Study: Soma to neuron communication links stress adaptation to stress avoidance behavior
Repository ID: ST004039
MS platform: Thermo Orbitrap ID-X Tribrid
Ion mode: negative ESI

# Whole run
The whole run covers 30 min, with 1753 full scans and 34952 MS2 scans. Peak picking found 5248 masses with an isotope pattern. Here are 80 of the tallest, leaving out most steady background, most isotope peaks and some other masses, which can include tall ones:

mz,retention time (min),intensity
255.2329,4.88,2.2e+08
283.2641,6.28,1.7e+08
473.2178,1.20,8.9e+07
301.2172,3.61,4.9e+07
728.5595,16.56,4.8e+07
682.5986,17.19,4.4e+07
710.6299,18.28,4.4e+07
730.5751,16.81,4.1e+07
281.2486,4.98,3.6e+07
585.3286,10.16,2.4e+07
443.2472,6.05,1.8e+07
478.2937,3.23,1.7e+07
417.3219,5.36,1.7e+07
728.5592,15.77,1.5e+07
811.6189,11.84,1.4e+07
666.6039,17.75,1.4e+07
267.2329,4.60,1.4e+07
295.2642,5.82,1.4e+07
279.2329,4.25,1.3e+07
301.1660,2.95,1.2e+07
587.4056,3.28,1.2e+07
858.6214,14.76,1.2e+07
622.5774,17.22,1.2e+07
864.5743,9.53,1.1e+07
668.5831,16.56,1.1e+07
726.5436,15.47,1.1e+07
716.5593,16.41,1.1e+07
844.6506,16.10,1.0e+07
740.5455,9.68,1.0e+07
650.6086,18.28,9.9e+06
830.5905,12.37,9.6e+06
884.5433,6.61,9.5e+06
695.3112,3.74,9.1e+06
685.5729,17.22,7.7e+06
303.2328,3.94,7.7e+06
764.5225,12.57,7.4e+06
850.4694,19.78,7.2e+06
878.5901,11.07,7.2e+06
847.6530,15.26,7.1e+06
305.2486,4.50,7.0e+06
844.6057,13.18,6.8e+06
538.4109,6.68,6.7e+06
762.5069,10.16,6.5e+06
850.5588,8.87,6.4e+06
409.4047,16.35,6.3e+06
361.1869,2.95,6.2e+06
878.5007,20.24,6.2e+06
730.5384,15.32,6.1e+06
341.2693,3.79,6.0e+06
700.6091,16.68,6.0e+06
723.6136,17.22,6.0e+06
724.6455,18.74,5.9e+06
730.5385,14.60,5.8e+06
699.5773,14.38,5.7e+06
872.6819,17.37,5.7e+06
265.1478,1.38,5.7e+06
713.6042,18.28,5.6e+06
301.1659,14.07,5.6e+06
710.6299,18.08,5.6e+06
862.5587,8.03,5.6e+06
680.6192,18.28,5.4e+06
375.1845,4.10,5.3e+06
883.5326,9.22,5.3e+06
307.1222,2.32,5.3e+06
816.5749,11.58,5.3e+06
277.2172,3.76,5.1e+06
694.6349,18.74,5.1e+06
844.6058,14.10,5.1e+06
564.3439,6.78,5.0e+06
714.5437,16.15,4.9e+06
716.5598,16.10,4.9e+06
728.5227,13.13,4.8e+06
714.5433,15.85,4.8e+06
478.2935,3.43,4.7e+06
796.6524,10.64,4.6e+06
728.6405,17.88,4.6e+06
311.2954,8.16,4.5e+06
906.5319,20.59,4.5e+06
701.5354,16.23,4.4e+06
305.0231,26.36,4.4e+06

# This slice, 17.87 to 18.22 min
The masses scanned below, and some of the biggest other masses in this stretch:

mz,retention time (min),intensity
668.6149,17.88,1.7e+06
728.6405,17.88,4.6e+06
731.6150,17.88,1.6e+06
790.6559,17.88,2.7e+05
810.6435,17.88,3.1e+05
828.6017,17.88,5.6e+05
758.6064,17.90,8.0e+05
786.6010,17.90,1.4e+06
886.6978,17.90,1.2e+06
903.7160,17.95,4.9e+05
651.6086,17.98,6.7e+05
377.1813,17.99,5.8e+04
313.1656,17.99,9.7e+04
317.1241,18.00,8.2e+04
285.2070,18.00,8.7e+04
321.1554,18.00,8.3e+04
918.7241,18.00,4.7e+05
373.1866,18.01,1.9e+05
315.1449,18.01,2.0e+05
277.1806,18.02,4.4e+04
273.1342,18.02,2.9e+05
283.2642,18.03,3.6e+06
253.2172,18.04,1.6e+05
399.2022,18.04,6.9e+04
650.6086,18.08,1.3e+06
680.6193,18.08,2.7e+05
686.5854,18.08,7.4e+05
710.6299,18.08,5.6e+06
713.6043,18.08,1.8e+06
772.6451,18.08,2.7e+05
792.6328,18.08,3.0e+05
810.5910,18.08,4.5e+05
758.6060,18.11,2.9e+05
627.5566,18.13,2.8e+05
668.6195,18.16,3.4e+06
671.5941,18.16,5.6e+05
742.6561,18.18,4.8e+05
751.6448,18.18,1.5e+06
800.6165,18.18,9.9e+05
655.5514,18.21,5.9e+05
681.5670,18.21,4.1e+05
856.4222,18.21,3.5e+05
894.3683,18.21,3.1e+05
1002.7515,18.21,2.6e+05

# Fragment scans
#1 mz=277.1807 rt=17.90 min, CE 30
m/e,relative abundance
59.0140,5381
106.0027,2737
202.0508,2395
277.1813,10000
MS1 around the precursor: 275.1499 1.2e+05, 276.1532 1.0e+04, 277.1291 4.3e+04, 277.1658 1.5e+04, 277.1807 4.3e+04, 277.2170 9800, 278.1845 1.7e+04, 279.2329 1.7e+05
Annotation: Tentative composition C17H25O3-. The spectrum may be mixed.
Assigned peaks:
59.0140 C2H3O2-
277.1813 C17H25O3- (precursor)

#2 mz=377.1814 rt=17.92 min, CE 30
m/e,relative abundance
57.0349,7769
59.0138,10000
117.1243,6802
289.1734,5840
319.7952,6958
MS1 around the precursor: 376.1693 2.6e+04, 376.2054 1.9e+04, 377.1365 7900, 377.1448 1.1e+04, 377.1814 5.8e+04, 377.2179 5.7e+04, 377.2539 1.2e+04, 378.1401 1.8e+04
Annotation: Tentative composition C17H29O9-. Some main peaks are unassigned, so the spectrum may be mixed. The spectrum may be mixed.

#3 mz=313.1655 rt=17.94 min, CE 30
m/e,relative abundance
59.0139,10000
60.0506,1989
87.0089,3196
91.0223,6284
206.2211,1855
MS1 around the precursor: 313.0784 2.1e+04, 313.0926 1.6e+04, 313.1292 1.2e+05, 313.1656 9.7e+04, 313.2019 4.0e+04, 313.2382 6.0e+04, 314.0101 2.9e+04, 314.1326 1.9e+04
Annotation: Tentative composition C16H25O6-. The spectrum may be mixed.
Assigned peaks:
59.0139 C2H3O2-
87.0089 C3H3O3-

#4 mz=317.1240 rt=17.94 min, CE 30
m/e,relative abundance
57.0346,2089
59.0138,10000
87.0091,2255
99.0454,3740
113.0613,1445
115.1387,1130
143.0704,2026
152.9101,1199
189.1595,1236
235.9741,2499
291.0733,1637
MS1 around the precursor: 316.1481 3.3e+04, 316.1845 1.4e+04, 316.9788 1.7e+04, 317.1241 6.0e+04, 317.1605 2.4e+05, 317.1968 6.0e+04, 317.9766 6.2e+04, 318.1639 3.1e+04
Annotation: Composition C14H21O8-; not identified further. This scan alone may not settle the call. The spectrum may be mixed.
Assigned peaks:
57.0346 C3H5O-
59.0138 C2H3O2-
87.0091 C3H3O3-
99.0454 C5H7O2-
113.0613 C6H9O2-
143.0704 C7H11O3-

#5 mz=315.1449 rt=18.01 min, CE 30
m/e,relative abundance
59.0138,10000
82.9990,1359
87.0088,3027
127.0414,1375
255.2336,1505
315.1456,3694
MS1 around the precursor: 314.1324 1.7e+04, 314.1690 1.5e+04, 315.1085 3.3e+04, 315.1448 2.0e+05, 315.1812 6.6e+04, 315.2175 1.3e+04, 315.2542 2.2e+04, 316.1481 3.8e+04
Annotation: Composition C15H23O7-; not identified further. This scan alone may not settle the call.
Assigned peaks:
59.0138 C2H3O2-
87.0088 C3H3O3-
315.1456 C15H23O7- (precursor)

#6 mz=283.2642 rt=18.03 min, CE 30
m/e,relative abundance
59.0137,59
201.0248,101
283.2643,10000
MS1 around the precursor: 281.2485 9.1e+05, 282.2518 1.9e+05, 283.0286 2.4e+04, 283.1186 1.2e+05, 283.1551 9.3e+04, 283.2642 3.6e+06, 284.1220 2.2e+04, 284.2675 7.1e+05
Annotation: Composition C18H35O2-; not identified further. May be an in-source fragment.

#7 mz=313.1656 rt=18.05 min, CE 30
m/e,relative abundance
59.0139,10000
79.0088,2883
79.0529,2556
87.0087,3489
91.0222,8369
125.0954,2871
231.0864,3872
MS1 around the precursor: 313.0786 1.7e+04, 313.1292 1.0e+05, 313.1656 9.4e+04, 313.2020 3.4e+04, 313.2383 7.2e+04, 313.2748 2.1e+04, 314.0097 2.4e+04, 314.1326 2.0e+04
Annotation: Tentative composition C16H25O6-. This scan alone may not settle the call. The spectrum may be mixed.

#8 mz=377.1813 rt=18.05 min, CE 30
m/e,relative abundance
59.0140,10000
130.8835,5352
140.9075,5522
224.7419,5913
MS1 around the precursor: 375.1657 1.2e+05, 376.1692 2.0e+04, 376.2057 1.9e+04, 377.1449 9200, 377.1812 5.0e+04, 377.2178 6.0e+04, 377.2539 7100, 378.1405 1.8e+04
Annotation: Tentative composition C17H29O9-. Some main peaks are unassigned, so the spectrum may be mixed. The spectrum may be mixed.

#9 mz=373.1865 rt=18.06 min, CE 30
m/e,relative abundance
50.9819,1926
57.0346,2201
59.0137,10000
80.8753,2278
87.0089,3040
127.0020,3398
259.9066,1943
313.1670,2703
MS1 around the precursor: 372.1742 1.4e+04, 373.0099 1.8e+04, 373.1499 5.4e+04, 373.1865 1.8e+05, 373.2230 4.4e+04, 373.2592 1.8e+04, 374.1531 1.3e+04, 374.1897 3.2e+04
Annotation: Composition C18H29O8-; not identified further.
Assigned peaks:
57.0346 C3H5O-
59.0137 C2H3O2-
87.0089 C3H3O3-

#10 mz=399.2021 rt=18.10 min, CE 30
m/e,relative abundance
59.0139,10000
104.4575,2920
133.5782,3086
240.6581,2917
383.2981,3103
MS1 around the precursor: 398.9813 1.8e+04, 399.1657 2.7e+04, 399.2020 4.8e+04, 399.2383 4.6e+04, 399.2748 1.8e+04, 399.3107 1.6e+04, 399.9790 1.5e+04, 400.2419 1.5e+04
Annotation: Tentative composition C20H31O8-. The spectrum may be mixed.

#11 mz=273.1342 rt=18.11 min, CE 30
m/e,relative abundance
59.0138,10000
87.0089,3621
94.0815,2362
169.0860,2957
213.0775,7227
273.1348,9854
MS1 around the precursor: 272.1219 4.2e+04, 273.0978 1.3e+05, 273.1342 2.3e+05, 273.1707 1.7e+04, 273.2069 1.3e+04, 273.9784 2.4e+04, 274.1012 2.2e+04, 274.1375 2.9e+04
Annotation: Composition C13H21O6-; not identified further.
Assigned peaks:
59.0138 C2H3O2-
87.0089 C3H3O3-
169.0860 C9H13O3-
213.0775 C10H13O5- (C3H8O lost)
273.1348 C13H21O6- (precursor)

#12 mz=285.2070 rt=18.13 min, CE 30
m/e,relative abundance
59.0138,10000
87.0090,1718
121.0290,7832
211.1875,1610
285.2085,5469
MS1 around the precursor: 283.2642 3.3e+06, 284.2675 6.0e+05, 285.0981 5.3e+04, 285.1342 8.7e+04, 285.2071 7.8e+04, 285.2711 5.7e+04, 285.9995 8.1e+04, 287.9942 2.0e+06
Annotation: Composition C16H29O4-; not identified further.
Assigned peaks:
59.0138 C2H3O2-
87.0090 C3H3O3-
121.0290 C7H5O2-
285.2085 C16H29O4- (precursor)

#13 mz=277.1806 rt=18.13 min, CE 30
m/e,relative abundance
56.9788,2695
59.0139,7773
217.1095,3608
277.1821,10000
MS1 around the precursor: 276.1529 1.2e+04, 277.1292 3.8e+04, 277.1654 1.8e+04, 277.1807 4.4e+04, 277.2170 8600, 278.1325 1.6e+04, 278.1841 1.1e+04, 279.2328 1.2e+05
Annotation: Likely formula C17H26O3 ([M-H]-, ion C17H25O3-). The spectrum may be mixed.
Assigned peaks:
59.0139 C2H3O2-
277.1821 C17H25O3- (precursor)

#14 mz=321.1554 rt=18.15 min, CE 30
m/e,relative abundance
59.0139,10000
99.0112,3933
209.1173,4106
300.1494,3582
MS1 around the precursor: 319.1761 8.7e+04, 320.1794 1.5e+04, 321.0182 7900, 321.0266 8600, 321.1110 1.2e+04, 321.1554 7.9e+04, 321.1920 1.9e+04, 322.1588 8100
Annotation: Composition C14H25O8-; not identified further.
Assigned peaks:
59.0139 C2H3O2-
209.1173 C12H17O3-

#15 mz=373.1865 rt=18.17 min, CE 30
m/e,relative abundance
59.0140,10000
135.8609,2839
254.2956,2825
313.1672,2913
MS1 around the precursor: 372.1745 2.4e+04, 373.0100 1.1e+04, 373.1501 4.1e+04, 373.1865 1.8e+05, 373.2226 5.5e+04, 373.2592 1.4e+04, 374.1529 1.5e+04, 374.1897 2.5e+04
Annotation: Composition C18H29O8-; not identified further.
Assigned peaks:
59.0140 C2H3O2-

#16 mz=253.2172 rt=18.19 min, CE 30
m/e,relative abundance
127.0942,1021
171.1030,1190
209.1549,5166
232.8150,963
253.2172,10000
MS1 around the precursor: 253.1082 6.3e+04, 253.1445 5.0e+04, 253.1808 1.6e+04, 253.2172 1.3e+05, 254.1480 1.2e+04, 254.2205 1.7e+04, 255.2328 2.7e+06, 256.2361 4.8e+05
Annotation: Composition C16H29O2-; not identified further. May be an in-source fragment.
Assigned peaks:
209.1549 C13H21O2- (C3H8 lost)
253.2172 C16H29O2- (precursor)

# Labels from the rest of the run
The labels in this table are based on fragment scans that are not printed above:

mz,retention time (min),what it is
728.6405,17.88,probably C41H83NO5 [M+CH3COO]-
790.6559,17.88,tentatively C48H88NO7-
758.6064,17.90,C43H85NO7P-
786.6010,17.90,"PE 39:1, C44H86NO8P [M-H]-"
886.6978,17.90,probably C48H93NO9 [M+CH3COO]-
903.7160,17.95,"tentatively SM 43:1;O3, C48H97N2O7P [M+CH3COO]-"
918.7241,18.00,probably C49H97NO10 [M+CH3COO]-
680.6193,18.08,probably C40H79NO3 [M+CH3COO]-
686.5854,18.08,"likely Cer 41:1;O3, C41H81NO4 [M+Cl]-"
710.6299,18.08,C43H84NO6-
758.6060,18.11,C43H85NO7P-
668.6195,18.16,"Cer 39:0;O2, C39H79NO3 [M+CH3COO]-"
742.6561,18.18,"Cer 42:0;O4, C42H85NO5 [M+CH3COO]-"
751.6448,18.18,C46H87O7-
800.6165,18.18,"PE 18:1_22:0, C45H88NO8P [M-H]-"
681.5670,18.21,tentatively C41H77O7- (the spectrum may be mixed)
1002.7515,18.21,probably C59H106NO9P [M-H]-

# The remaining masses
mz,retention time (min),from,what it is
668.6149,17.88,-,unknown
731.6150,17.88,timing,probably [M+NO3]- of the molecule that gives 728.6405 (C41H83NO5)
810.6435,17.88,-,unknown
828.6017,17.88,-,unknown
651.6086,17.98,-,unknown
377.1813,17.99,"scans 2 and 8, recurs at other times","tentatively C17H29O9- (the spectrum may be mixed) (perhaps background, or a peak's tail)"
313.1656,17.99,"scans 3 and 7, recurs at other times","tentatively C16H25O6- (the spectrum may be mixed) (perhaps background, or a peak's tail)"
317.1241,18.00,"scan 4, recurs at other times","probably C14H21O8- (the spectrum may be mixed) (perhaps background, or a peak's tail)"
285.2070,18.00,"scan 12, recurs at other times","C16H29O4- (perhaps background, or a peak's tail)"
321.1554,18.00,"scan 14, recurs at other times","C14H25O8- (perhaps background, or a peak's tail)"
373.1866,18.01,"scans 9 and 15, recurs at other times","C18H29O8- (perhaps background, or a peak's tail)"
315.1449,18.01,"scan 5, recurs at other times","probably C15H23O7- (perhaps background, or a peak's tail)"
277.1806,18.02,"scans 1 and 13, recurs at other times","probably C17H26O3 [M-H]- (the spectrum may be mixed) (perhaps background, or a peak's tail)"
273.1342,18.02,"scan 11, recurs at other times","C13H21O6- (perhaps background, or a peak's tail)"
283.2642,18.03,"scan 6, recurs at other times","probably C18H35O2- (perhaps background, or a peak's tail)"
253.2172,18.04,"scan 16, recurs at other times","C16H29O2- (perhaps background, or a peak's tail)"
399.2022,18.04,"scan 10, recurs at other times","tentatively C20H31O8- (the spectrum may be mixed) (perhaps background, or a peak's tail)"
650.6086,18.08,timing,probably [M-H]- of the molecule that gives 686.5854 (likely Cer 41:1;O3)
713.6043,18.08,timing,probably [M+NO3]- of the molecule that gives 686.5854 (likely Cer 41:1;O3)
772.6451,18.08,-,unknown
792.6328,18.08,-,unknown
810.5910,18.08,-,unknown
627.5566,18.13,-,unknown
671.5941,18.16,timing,probably [M+NO3]- of the molecule that gives 668.6195 (Cer 39:0;O2)
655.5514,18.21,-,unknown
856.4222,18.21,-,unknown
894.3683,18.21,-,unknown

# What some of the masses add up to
- At 17.88 min, 2 masses probably come from one molecule, C41H83NO5: 728.6405 [M+CH3COO]- and 731.6150 [M+NO3]-.
- At 18.08 min, 3 masses probably come from one molecule, likely Cer 41:1;O3 (C41H81NO4): 686.5854 [M+Cl]-, 650.6086 [M-H]- and 713.6043 [M+NO3]-.
- At 18.16 min, 2 masses probably come from one molecule, Cer 39:0;O2 (C39H79NO3): 668.6195 [M+CH3COO]- and 671.5941 [M+NO3]-.